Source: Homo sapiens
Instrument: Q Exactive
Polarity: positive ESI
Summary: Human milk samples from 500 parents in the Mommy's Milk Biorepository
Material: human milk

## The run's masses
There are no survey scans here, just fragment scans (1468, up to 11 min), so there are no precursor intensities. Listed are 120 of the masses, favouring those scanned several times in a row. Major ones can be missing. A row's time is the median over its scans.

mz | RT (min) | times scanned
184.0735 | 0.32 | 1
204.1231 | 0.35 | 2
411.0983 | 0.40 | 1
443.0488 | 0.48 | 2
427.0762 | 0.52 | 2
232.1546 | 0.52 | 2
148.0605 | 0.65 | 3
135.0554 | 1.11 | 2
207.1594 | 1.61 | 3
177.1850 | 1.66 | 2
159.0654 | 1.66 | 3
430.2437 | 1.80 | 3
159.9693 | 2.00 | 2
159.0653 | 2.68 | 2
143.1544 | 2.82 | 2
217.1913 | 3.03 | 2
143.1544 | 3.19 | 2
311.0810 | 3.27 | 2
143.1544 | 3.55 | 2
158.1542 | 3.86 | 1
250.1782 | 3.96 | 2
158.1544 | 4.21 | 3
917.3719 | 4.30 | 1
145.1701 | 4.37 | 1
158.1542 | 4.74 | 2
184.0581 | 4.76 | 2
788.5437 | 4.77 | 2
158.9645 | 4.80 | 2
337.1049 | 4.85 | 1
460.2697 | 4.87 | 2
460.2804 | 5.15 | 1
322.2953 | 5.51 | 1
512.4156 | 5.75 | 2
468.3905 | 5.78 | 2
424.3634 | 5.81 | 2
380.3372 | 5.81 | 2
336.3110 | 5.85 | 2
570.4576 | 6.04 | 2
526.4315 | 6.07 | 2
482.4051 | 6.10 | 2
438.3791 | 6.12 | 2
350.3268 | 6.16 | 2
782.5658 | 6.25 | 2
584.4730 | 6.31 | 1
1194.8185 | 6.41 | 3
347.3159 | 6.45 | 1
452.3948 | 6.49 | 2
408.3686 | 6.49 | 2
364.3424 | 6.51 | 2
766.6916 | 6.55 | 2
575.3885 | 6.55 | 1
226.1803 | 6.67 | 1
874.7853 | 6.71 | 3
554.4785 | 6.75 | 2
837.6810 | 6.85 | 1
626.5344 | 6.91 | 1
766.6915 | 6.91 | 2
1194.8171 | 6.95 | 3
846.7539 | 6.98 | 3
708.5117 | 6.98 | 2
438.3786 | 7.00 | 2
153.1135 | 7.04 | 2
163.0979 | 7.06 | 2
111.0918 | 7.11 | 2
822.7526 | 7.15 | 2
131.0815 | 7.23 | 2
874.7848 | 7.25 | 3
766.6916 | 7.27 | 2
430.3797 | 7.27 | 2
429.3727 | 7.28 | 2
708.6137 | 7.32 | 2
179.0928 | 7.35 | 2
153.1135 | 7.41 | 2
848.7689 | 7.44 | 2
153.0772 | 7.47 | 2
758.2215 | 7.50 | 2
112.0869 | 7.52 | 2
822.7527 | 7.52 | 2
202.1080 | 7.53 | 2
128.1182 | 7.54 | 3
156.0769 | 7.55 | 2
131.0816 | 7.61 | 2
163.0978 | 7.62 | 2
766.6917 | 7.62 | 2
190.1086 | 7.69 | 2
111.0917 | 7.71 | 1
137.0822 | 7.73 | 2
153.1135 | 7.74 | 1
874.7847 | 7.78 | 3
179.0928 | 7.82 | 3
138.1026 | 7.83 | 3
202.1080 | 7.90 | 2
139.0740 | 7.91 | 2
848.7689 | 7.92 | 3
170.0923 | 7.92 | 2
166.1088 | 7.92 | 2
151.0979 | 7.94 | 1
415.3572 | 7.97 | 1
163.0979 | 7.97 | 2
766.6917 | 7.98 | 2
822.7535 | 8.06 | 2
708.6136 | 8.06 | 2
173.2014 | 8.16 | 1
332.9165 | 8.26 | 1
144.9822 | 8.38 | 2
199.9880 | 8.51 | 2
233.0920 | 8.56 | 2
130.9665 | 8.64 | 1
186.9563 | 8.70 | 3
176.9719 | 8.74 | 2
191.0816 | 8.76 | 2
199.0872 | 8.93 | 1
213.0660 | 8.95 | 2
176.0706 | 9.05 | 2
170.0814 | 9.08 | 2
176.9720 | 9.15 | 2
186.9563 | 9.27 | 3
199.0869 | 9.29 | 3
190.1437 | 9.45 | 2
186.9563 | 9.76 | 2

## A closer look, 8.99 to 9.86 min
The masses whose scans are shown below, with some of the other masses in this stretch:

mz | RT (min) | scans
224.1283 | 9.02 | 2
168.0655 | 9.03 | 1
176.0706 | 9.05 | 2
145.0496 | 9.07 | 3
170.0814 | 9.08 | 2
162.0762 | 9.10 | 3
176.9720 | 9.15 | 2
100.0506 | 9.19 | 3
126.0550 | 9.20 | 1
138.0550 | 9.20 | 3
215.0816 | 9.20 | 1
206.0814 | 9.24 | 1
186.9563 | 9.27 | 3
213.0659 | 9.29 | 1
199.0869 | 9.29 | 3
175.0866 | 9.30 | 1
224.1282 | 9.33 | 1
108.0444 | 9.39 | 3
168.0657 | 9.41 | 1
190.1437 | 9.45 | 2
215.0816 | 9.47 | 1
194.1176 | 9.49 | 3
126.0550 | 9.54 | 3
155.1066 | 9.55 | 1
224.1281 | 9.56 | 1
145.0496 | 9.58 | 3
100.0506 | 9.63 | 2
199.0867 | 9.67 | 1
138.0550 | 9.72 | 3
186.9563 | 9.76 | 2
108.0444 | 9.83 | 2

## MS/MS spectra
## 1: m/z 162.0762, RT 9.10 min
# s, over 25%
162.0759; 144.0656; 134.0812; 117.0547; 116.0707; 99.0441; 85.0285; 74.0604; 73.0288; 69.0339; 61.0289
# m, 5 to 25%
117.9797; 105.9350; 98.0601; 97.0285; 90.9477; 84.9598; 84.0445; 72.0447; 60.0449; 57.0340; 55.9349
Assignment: The ion is C6H12NO4+. Estimated probability 1.00.
Annotated peaks: 162.0759 = C6H12NO4+ precursor | 144.0656 = C6H10NO3+ | 134.0812 = C5H12NO3+ | 117.0547 = C5H9O3+ | 116.0707 = C5H10NO2+ | 99.0441 = C5H7O2+ | 98.0601 = C5H8NO+ | 97.0285 = C5H5O2+ | 85.0285 = C4H5O2+ | 84.0445 = C4H6NO+ | 74.0604 = C3H8NO+ | 73.0288 = C3H5O2+ | 72.0447 = C3H6NO+ | 69.0339 = C4H5O+ | 61.0289 = C2H5O2+ | 60.0449 = C2H6NO+ | 57.0340 = C3H5O+

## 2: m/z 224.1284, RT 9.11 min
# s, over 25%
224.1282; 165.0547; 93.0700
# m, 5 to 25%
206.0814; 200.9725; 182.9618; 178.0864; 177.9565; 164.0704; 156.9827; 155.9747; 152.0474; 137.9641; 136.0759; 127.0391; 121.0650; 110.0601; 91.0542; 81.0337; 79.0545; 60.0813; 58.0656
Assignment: The ion is C12H18NO3+. Estimated probability 1.00.
Annotated peaks: 224.1282 = C12H18NO3+ precursor | 178.0864 = C10H12NO2+ | 165.0547 = C9H9O3+ | 164.0704 = C9H10NO2+ | 152.0474 = C8H8O3+• | 136.0759 = C8H10NO+ | 127.0391 = C6H7O3+ | 121.0650 = C8H9O+ | 110.0601 = C6H8NO+ | 93.0700 = C7H9+ | 91.0542 = C7H7+ | 81.0337 = C5H5O+ | 79.0545 = C6H7+ | 60.0813 = C3H10N+ | 58.0656 = C3H8N+

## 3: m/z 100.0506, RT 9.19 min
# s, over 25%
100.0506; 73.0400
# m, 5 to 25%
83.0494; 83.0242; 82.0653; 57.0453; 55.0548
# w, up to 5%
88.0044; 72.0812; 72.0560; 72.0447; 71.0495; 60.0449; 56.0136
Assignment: C3H6N3O+; most likely C3H5N3O as [M+H]+. No structure assigned. Estimated probability 0.98.
Annotated peaks: 100.0506 = C3H6N3O+ precursor | 83.0242 = C3H3N2O+ | 73.0400 = C2H5N2O+ | 60.0449 = C2H6NO+ | 57.0453 = C2H5N2+
Chance of each structure for C3H5N3O [M+H]+: cyanomethylurea, N#CCNC(N)=O (0.13) | 5-amino-1H-imidazol-4-ol, Nc1[nH]cnc1O (0.07) | N=C1OC(=N)C1N (in silico) (0.06) | 4-amino-1,3-dihydroimidazol-2-one, Nc1c[nH]c(=O)[nH]1 (0.05) | 2,5-dihydro-1H-1,3,5-triazin-6-one, O=C1NC=NCN1 (0.05) | not listed (0.64)

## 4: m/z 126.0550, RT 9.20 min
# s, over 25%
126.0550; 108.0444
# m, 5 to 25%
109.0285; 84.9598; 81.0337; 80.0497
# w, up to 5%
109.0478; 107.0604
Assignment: C6H8NO2+; most likely C6H7NO2 as [M+H]+. No structure assigned. Estimated probability 0.96. Class: Phenols.
Annotated peaks: 126.0550 = C6H8NO2+ precursor | 109.0285 = C6H5O2+ | 108.0444 = C6H6NO+ | 81.0337 = C5H5O+ | 80.0497 = C5H6N+
Chance of each structure for C6H7NO2 [M+H]+: 4-aminobenzene-1,3-diol, Nc1ccc(O)cc1O (0.04) | 4-Aminocatechol, Nc1ccc(O)c(O)c1 (0.04) | 3-aminobenzene-1,2-diol, Nc1cccc(O)c1O (0.04) | 2-aminobenzene-1,3-diol, Nc1c(O)cccc1O (0.04) | aminohydroquinone, Nc1cc(O)ccc1O (0.04) | not listed (0.80)

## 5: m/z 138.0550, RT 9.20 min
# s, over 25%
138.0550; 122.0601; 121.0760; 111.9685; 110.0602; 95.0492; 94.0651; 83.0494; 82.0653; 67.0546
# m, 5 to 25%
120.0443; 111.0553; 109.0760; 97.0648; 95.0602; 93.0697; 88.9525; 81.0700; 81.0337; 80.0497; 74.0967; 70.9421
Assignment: The ion is C7H8NO2+. Estimated probability 0.99.
Annotated peaks: 138.0550 = C7H8NO2+ precursor | 120.0443 = C7H6NO+ | 110.0602 = C6H8NO+ | 95.0492 = C6H7O+ | 94.0651 = C6H8N+ | 83.0494 = C5H7O+ | 82.0653 = C5H8N+ | 81.0337 = C5H5O+ | 80.0497 = C5H6N+ | 67.0546 = C5H7+

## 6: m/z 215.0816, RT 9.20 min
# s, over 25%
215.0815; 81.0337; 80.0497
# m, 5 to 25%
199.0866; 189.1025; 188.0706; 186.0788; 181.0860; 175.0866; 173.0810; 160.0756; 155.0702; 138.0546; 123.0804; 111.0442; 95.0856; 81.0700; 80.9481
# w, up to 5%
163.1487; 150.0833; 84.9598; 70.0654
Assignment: The ion is C12H11N2O2+. Estimated probability 0.98.
Annotated peaks: 215.0815 = C12H11N2O2+ precursor | 188.0706 = C11H10NO2+ | 160.0756 = C10H10NO+ | 138.0546 = C7H8NO2+ | 111.0442 = C6H7O2+ | 81.0337 = C5H5O+ | 80.0497 = C5H6N+

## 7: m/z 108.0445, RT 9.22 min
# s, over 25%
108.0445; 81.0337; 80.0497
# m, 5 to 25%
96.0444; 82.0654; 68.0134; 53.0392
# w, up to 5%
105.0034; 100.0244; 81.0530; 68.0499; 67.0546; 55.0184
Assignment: The ion is C6H6NO+. Estimated probability 0.99.
Annotated peaks: 108.0445 = C6H6NO+ precursor | 81.0337 = C5H5O+ | 80.0497 = C5H6N+ | 68.0134 = C3H2NO+ | 55.0184 = C3H3O+ | 53.0392 = C4H5+
Chance of each structure: 3-amino-4-hydroxycyclohexa-2,5-dien-1-one, NC1=CC(=O)C=CC1O as [M+H-H2O]+ (0.06) | Pyridine-3-carbaldehyde, O=Cc1cccnc1 as [M+H]+ (0.05) | not listed (0.89)

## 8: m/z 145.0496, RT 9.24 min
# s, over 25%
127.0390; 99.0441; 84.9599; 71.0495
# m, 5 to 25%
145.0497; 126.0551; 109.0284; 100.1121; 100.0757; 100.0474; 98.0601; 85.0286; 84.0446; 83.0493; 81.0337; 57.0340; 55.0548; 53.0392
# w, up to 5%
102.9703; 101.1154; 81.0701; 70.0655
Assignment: The ion is C6H9O4+. Estimated probability 1.00.
Annotated peaks: 145.0497 = C6H9O4+ precursor | 127.0390 = C6H7O3+ | 109.0284 = C6H5O2+ | 99.0441 = C5H7O2+ | 85.0286 = C4H5O2+ | 83.0493 = C5H7O+ | 81.0337 = C5H5O+ | 71.0495 = C4H7O+ | 57.0340 = C3H5O+ | 55.0548 = C4H7+ | 53.0392 = C4H5+

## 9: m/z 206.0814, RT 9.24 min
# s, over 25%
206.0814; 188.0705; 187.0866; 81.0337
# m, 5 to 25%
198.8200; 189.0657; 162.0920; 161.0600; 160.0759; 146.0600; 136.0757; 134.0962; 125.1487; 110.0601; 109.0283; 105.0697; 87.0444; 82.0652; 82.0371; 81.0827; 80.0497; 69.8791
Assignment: C11H12NO3+; most likely C11H11NO3 as [M+H]+. No structure assigned. Estimated probability 0.73.
Annotated peaks: 206.0814 = C11H12NO3+ precursor | 188.0705 = C11H10NO2+ | 162.0920 = C10H12NO+ | 161.0600 = C10H9O2+ | 160.0759 = C10H10NO+ | 146.0600 = C9H8NO+ | 136.0757 = C8H10NO+ | 134.0962 = C9H12N+ | 110.0601 = C6H8NO+ | 109.0283 = C6H5O2+ | 105.0697 = C8H9+ | 87.0444 = C4H7O2+ | 82.0652 = C5H8N+ | 81.0337 = C5H5O+ | 80.0497 = C5H6N+
Chance of each structure for C11H11NO3 [M+H]+: N,N-bis(furan-2-ylmethyl)formamide, O=CN(Cc1ccco1)Cc1ccco1 (0.13) | furan-2-ylmethyl 4-cyano-2-methylidenebutanoate, C=C(CCC#N)C(=O)OCc1ccco1 (0.04) | O=C(CO)c1cccn1Cc1ccco1 (in silico) (0.03) | not listed (0.80)

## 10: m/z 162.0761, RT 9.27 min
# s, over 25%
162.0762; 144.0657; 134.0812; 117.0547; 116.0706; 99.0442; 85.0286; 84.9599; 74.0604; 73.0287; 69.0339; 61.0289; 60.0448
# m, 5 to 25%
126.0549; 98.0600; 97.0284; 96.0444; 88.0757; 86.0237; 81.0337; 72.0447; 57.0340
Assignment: The ion is C6H12NO4+. Estimated probability 1.00.
Annotated peaks: 162.0762 = C6H12NO4+ precursor | 144.0657 = C6H10NO3+ | 134.0812 = C5H12NO3+ | 126.0549 = C6H8NO2+ | 117.0547 = C5H9O3+ | 116.0706 = C5H10NO2+ | 99.0442 = C5H7O2+ | 98.0600 = C5H8NO+ | 97.0284 = C5H5O2+ | 96.0444 = C5H6NO+ | 88.0757 = C4H10NO+ | 86.0237 = C3H4NO2+ | 85.0286 = C4H5O2+ | 81.0337 = C5H5O+ | 74.0604 = C3H8NO+ | 73.0287 = C3H5O2+ | 72.0447 = C3H6NO+ | 69.0339 = C4H5O+ | 61.0289 = C2H5O2+ | 60.0448 = C2H6NO+ | 57.0340 = C3H5O+

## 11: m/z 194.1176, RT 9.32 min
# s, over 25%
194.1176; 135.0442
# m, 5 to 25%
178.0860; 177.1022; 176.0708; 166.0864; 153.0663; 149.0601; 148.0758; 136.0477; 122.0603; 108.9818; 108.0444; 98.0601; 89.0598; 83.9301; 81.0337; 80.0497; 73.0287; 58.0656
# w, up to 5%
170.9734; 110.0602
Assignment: The ion is C11H16NO2+. Estimated probability 0.99.
Annotated peaks: 194.1176 = C11H16NO2+ precursor | 178.0860 = C10H12NO2+ | 166.0864 = C9H12NO2+ | 149.0601 = C9H9O2+ | 148.0758 = C9H10NO+ | 135.0442 = C8H7O2+ | 122.0603 = C7H8NO+ | 110.0602 = C6H8NO+ | 108.0444 = C6H6NO+ | 98.0601 = C5H8NO+ | 81.0337 = C5H5O+ | 80.0497 = C5H6N+ | 73.0287 = C3H5O2+ | 58.0656 = C3H8N+
Chance of each structure: (3-carboxyphenyl)methyl-trimethylazanium, C[N+](C)(C)Cc1cccc(C(=O)O)c1 as [M]+ (0.16) | (4-carboxyphenyl)methyl-trimethylazanium, C[N+](C)(C)Cc1ccc(C(=O)O)cc1 as [M]+ (0.15) | 1,3-Benzodioxolylbutanamine, CCC(N)Cc1ccc2c(c1)OCO2 as [M+H]+ (0.08) | C[N+](C)(C)Cc1ccc2c(c1)OCO2 as [M]+ (in silico) (0.03) | not listed (0.58)

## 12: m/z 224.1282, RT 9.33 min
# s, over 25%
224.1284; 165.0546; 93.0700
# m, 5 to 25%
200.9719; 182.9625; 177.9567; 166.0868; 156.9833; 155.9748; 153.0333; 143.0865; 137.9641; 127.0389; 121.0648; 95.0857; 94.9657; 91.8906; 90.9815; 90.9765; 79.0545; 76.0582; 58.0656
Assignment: The ion is C12H18NO3+. Estimated probability 1.00.
Annotated peaks: 224.1284 = C12H18NO3+ precursor | 166.0868 = C9H12NO2+ | 165.0546 = C9H9O3+ | 143.0865 = C11H11+ | 127.0389 = C6H7O3+ | 121.0648 = C8H9O+ | 95.0857 = C7H11+ | 93.0700 = C7H9+ | 79.0545 = C6H7+ | 58.0656 = C3H8N+

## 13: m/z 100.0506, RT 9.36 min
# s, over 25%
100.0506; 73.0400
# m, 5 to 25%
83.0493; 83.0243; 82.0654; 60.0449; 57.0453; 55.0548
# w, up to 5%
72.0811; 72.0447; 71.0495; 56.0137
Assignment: C3H6N3O+; most likely C3H5N3O as [M+H]+. No structure assigned. Estimated probability 0.98.
Annotated peaks: 100.0506 = C3H6N3O+ precursor | 83.0243 = C3H3N2O+ | 73.0400 = C2H5N2O+ | 60.0449 = C2H6NO+ | 57.0453 = C2H5N2+
Chance of each structure for C3H5N3O [M+H]+: cyanomethylurea, N#CCNC(N)=O (0.13) | 5-amino-1H-imidazol-4-ol, Nc1[nH]cnc1O (0.07) | N=C1OC(=N)C1N (in silico) (0.06) | 4-amino-1,3-dihydroimidazol-2-one, Nc1c[nH]c(=O)[nH]1 (0.05) | 2,5-dihydro-1H-1,3,5-triazin-6-one, O=C1NC=NCN1 (0.05) | not listed (0.64)

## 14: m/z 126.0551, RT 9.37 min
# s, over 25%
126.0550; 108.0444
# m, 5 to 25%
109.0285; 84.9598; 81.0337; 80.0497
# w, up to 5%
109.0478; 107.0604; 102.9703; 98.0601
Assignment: C6H8NO2+; most likely C6H7NO2 as [M+H]+. No structure assigned. Estimated probability 0.96. Class: Phenols.
Annotated peaks: 126.0550 = C6H8NO2+ precursor | 109.0285 = C6H5O2+ | 108.0444 = C6H6NO+ | 81.0337 = C5H5O+ | 80.0497 = C5H6N+
Chance of each structure for C6H7NO2 [M+H]+: 4-aminobenzene-1,3-diol, Nc1ccc(O)cc1O (0.04) | 4-Aminocatechol, Nc1ccc(O)c(O)c1 (0.04) | 3-aminobenzene-1,2-diol, Nc1cccc(O)c1O (0.04) | 2-aminobenzene-1,3-diol, Nc1c(O)cccc1O (0.04) | aminohydroquinone, Nc1cc(O)ccc1O (0.04) | not listed (0.80)

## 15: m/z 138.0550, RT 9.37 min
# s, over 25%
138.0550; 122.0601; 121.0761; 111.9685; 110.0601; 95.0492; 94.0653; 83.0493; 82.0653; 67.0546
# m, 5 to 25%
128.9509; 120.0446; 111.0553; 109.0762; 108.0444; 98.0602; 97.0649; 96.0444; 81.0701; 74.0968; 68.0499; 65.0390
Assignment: The ion is C7H8NO2+. Estimated probability 0.99.
Annotated peaks: 138.0550 = C7H8NO2+ precursor | 120.0446 = C7H6NO+ | 110.0601 = C6H8NO+ | 108.0444 = C6H6NO+ | 96.0444 = C5H6NO+ | 95.0492 = C6H7O+ | 94.0653 = C6H8N+ | 83.0493 = C5H7O+ | 82.0653 = C5H8N+ | 68.0499 = C4H6N+ | 67.0546 = C5H7+ | 65.0390 = C5H5+

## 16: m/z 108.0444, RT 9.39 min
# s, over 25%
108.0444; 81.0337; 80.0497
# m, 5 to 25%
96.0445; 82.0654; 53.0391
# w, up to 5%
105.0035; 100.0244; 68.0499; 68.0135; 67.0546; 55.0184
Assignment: The ion is C6H6NO+. Estimated probability 0.99.
Annotated peaks: 108.0444 = C6H6NO+ precursor | 81.0337 = C5H5O+ | 80.0497 = C5H6N+ | 68.0135 = C3H2NO+ | 55.0184 = C3H3O+ | 53.0391 = C4H5+
Chance of each structure: 3-amino-4-hydroxycyclohexa-2,5-dien-1-one, NC1=CC(=O)C=CC1O as [M+H-H2O]+ (0.06) | Pyridine-3-carbaldehyde, O=Cc1cccnc1 as [M+H]+ (0.05) | not listed (0.89)

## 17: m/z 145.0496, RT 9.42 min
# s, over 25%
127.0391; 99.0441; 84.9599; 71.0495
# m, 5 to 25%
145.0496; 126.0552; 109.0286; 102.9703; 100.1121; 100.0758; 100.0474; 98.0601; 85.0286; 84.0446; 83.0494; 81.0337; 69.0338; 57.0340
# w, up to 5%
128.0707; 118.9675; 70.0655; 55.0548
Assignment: The ion is C6H9O4+. Estimated probability 1.00.
Annotated peaks: 145.0496 = C6H9O4+ precursor | 127.0391 = C6H7O3+ | 109.0286 = C6H5O2+ | 99.0441 = C5H7O2+ | 85.0286 = C4H5O2+ | 83.0494 = C5H7O+ | 81.0337 = C5H5O+ | 71.0495 = C4H7O+ | 69.0338 = C4H5O+ | 57.0340 = C3H5O+ | 55.0548 = C4H7+

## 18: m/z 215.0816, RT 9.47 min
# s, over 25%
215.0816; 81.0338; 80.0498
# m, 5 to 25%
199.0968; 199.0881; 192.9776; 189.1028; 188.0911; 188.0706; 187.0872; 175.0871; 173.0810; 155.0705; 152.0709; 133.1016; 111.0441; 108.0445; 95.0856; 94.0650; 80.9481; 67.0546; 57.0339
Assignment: The ion is C12H11N2O2+. Estimated probability 0.98.
Annotated peaks: 215.0816 = C12H11N2O2+ precursor | 188.0706 = C11H10NO2+ | 187.0872 = C11H11N2O+ | 111.0441 = C6H7O2+ | 108.0445 = C6H6NO+ | 94.0650 = C6H8N+ | 81.0338 = C5H5O+ | 80.0498 = C5H6N+ | 67.0546 = C5H7+ | 57.0339 = C3H5O+

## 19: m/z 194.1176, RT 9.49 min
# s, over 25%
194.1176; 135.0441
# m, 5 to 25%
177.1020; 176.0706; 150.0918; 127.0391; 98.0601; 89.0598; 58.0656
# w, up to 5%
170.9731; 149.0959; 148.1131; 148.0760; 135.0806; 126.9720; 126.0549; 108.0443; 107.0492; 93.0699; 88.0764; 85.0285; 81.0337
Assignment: The ion is C11H16NO2+. Estimated probability 0.99.
Annotated peaks: 194.1176 = C11H16NO2+ precursor | 150.0918 = C9H12NO+ | 149.0959 = C10H13O+ | 148.1131 = C10H14N+ | 148.0760 = C9H10NO+ | 135.0806 = C9H11O+ | 135.0441 = C8H7O2+ | 126.0549 = C6H8NO2+ | 108.0443 = C6H6NO+ | 107.0492 = C7H7O+ | 98.0601 = C5H8NO+ | 93.0699 = C7H9+ | 88.0764 = C4H10NO+ | 85.0285 = C4H5O2+ | 81.0337 = C5H5O+ | 58.0656 = C3H8N+

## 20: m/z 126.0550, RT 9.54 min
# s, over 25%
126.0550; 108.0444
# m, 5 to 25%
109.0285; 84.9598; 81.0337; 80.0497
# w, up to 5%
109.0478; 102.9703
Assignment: C6H8NO2+; most likely C6H7NO2 as [M+H]+. No structure assigned. Estimated probability 0.96. Class: Phenols.
Annotated peaks: 126.0550 = C6H8NO2+ precursor | 109.0285 = C6H5O2+ | 108.0444 = C6H6NO+ | 81.0337 = C5H5O+ | 80.0497 = C5H6N+
Chance of each structure for C6H7NO2 [M+H]+: 4-aminobenzene-1,3-diol, Nc1ccc(O)cc1O (0.07) | 4-Aminocatechol, Nc1ccc(O)c(O)c1 (0.07) | 3-aminobenzene-1,2-diol, Nc1cccc(O)c1O (0.07) | 2-aminobenzene-1,3-diol, Nc1c(O)cccc1O (0.05) | aminohydroquinone, Nc1cc(O)ccc1O (0.04) | not listed (0.70)

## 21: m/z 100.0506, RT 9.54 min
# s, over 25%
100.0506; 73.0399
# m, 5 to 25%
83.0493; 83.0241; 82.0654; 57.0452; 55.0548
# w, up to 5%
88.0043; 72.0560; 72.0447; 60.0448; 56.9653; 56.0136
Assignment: C3H6N3O+; most likely C3H5N3O as [M+H]+. No structure assigned. Estimated probability 0.98.
Annotated peaks: 100.0506 = C3H6N3O+ precursor | 83.0241 = C3H3N2O+ | 73.0399 = C2H5N2O+ | 57.0452 = C2H5N2+ | 56.0136 = C2H2NO+
Chance of each structure for C3H5N3O [M+H]+: cyanomethylurea, N#CCNC(N)=O (0.13) | 5-amino-1H-imidazol-4-ol, Nc1[nH]cnc1O (0.07) | N=C1OC(=N)C1N (in silico) (0.06) | 4-amino-1,3-dihydroimidazol-2-one, Nc1c[nH]c(=O)[nH]1 (0.05) | 2,5-dihydro-1H-1,3,5-triazin-6-one, O=C1NC=NCN1 (0.05) | not listed (0.64)

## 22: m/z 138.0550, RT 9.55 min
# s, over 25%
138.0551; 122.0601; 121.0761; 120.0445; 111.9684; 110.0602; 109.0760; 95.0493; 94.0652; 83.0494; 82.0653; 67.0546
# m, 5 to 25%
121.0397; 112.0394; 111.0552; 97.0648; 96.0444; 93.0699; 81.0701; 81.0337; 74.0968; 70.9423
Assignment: The ion is C7H8NO2+. Estimated probability 0.99.
Annotated peaks: 138.0551 = C7H8NO2+ precursor | 120.0445 = C7H6NO+ | 112.0394 = C5H6NO2+ | 110.0602 = C6H8NO+ | 96.0444 = C5H6NO+ | 95.0493 = C6H7O+ | 94.0652 = C6H8N+ | 83.0494 = C5H7O+ | 82.0653 = C5H8N+ | 81.0337 = C5H5O+ | 67.0546 = C5H7+

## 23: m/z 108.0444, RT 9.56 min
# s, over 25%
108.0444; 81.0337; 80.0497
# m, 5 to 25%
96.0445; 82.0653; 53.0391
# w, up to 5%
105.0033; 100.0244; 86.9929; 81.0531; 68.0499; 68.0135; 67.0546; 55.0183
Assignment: The ion is C6H6NO+. Estimated probability 0.99.
Annotated peaks: 108.0444 = C6H6NO+ precursor | 81.0337 = C5H5O+ | 80.0497 = C5H6N+ | 68.0135 = C3H2NO+ | 55.0183 = C3H3O+ | 53.0391 = C4H5+
Chance of each structure: 3-amino-4-hydroxycyclohexa-2,5-dien-1-one, NC1=CC(=O)C=CC1O as [M+H-H2O]+ (0.12) | Pyridine-3-carbaldehyde, O=Cc1cccnc1 as [M+H]+ (0.05) | not listed (0.83)

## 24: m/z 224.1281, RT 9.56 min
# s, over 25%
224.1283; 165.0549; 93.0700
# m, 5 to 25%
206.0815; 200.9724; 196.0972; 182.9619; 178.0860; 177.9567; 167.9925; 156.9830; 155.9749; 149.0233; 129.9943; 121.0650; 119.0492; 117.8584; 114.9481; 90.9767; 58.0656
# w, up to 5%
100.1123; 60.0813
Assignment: The ion is C12H18NO3+. Estimated probability 1.00.
Annotated peaks: 224.1283 = C12H18NO3+ precursor | 196.0972 = C10H14NO3+ | 178.0860 = C10H12NO2+ | 165.0549 = C9H9O3+ | 121.0650 = C8H9O+ | 119.0492 = C8H7O+ | 100.1123 = C6H14N+ | 93.0700 = C7H9+ | 60.0813 = C3H10N+ | 58.0656 = C3H8N+

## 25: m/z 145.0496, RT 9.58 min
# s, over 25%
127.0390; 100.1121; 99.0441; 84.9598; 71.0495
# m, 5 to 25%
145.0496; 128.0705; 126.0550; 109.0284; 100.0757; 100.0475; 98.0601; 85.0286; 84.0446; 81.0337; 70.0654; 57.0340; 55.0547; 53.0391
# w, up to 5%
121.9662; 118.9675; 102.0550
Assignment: The ion is C6H9O4+. Estimated probability 1.00.
Annotated peaks: 145.0496 = C6H9O4+ precursor | 127.0390 = C6H7O3+ | 109.0284 = C6H5O2+ | 99.0441 = C5H7O2+ | 85.0286 = C4H5O2+ | 81.0337 = C5H5O+ | 71.0495 = C4H7O+ | 57.0340 = C3H5O+ | 55.0547 = C4H7+ | 53.0391 = C4H5+

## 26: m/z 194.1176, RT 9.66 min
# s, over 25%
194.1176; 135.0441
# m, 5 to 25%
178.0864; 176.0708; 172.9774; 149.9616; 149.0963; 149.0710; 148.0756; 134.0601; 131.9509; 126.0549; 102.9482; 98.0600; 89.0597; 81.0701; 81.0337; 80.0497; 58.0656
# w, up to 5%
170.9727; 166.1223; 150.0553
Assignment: The ion is C11H16NO2+. Estimated probability 0.99.
Annotated peaks: 194.1176 = C11H16NO2+ precursor | 178.0864 = C10H12NO2+ | 166.1223 = C10H16NO+ | 150.0553 = C8H8NO2+ | 149.0963 = C10H13O+ | 148.0756 = C9H10NO+ | 135.0441 = C8H7O2+ | 134.0601 = C8H8NO+ | 126.0549 = C6H8NO2+ | 98.0600 = C5H8NO+ | 81.0701 = C6H9+ | 81.0337 = C5H5O+ | 80.0497 = C5H6N+ | 58.0656 = C3H8N+
Chance of each structure: (3-carboxyphenyl)methyl-trimethylazanium, C[N+](C)(C)Cc1cccc(C(=O)O)c1 as [M]+ (0.16) | (4-carboxyphenyl)methyl-trimethylazanium, C[N+](C)(C)Cc1ccc(C(=O)O)cc1 as [M]+ (0.15) | 1,3-Benzodioxolylbutanamine, CCC(N)Cc1ccc2c(c1)OCO2 as [M+H]+ (0.08) | C[N+](C)(C)Cc1ccc2c(c1)OCO2 as [M]+ (in silico) (0.03) | not listed (0.58)

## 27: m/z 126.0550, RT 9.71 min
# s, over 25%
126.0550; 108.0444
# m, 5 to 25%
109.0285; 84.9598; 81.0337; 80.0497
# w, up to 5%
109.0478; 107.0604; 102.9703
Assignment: C6H8NO2+; most likely C6H7NO2 as [M+H]+. No structure assigned. Estimated probability 0.96. Class: Phenols.
Annotated peaks: 126.0550 = C6H8NO2+ precursor | 109.0285 = C6H5O2+ | 108.0444 = C6H6NO+ | 81.0337 = C5H5O+ | 80.0497 = C5H6N+
Chance of each structure for C6H7NO2 [M+H]+: 4-aminobenzene-1,3-diol, Nc1ccc(O)cc1O (0.04) | 4-Aminocatechol, Nc1ccc(O)c(O)c1 (0.04) | 3-aminobenzene-1,2-diol, Nc1cccc(O)c1O (0.04) | 2-aminobenzene-1,3-diol, Nc1c(O)cccc1O (0.04) | aminohydroquinone, Nc1cc(O)ccc1O (0.04) | not listed (0.80)

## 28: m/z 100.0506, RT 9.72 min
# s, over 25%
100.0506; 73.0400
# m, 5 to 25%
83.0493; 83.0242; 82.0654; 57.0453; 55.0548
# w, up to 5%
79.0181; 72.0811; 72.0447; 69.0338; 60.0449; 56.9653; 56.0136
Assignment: C3H6N3O+; most likely C3H5N3O as [M+H]+. No structure assigned. Estimated probability 0.98.
Annotated peaks: 100.0506 = C3H6N3O+ precursor | 83.0242 = C3H3N2O+ | 73.0400 = C2H5N2O+ | 60.0449 = C2H6NO+ | 57.0453 = C2H5N2+
Chance of each structure for C3H5N3O [M+H]+: cyanomethylurea, N#CCNC(N)=O (0.13) | 5-amino-1H-imidazol-4-ol, Nc1[nH]cnc1O (0.07) | N=C1OC(=N)C1N (in silico) (0.06) | 4-amino-1,3-dihydroimidazol-2-one, Nc1c[nH]c(=O)[nH]1 (0.05) | 2,5-dihydro-1H-1,3,5-triazin-6-one, O=C1NC=NCN1 (0.05) | not listed (0.64)

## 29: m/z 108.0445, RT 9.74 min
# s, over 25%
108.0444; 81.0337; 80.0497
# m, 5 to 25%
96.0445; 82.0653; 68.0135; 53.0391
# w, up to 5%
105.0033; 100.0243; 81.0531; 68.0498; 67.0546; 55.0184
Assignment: The ion is C6H6NO+. Estimated probability 0.99.
Annotated peaks: 108.0444 = C6H6NO+ precursor | 81.0337 = C5H5O+ | 80.0497 = C5H6N+ | 68.0135 = C3H2NO+ | 55.0184 = C3H3O+ | 53.0391 = C4H5+
Chance of each structure: 3-amino-4-hydroxycyclohexa-2,5-dien-1-one, NC1=CC(=O)C=CC1O as [M+H-H2O]+ (0.06) | Pyridine-3-carbaldehyde, O=Cc1cccnc1 as [M+H]+ (0.05) | not listed (0.89)

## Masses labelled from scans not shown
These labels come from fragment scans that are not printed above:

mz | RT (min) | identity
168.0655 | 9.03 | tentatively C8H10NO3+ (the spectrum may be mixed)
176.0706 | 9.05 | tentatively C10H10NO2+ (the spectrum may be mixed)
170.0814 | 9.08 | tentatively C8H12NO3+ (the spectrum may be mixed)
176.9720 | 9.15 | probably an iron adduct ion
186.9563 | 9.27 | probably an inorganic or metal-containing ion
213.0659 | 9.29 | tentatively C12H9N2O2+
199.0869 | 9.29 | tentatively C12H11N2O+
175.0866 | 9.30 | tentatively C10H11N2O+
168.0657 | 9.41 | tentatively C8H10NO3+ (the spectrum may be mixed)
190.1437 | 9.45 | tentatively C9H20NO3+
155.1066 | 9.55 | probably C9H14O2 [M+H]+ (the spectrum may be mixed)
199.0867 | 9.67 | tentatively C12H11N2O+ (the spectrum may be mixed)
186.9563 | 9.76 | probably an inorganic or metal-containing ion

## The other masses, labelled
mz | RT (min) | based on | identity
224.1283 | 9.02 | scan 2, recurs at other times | C12H18NO3+ (perhaps background, or a peak's tail)
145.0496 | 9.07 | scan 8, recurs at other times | C6H9O4+ (perhaps background, or a peak's tail)
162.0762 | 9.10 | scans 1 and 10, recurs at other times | C6H12NO4+ (perhaps background, or a peak's tail)
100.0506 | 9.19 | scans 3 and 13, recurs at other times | probably C3H5N3O [M+H]+ (perhaps background, or a peak's tail)
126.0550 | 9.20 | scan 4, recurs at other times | probably C6H7NO2 [M+H]+ (perhaps background, or a peak's tail)
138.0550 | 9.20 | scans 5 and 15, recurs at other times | C7H8NO2+ (perhaps background, or a peak's tail)
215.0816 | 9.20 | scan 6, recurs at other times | C12H11N2O2+ (perhaps background, or a peak's tail)
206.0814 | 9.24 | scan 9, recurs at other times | probably C11H11NO3 [M+H]+ (perhaps background, or a peak's tail)
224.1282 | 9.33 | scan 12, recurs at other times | C12H18NO3+ (perhaps background, or a peak's tail)
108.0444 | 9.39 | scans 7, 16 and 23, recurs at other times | C6H6NO+ (perhaps background, or a peak's tail)
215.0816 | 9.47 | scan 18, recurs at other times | C12H11N2O2+ (perhaps background, or a peak's tail)
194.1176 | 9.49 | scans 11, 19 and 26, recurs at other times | C11H16NO2+ (perhaps background, or a peak's tail)
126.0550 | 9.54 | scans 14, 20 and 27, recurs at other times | probably C6H7NO2 [M+H]+ (perhaps background, or a peak's tail)
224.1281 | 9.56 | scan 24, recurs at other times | C12H18NO3+ (perhaps background, or a peak's tail)
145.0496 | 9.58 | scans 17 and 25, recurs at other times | C6H9O4+ (perhaps background, or a peak's tail)
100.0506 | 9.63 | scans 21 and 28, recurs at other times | probably C3H5N3O [M+H]+ (perhaps background, or a peak's tail)
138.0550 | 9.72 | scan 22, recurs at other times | C7H8NO2+ (perhaps background, or a peak's tail)
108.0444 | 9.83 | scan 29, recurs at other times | C6H6NO+ (perhaps background, or a peak's tail)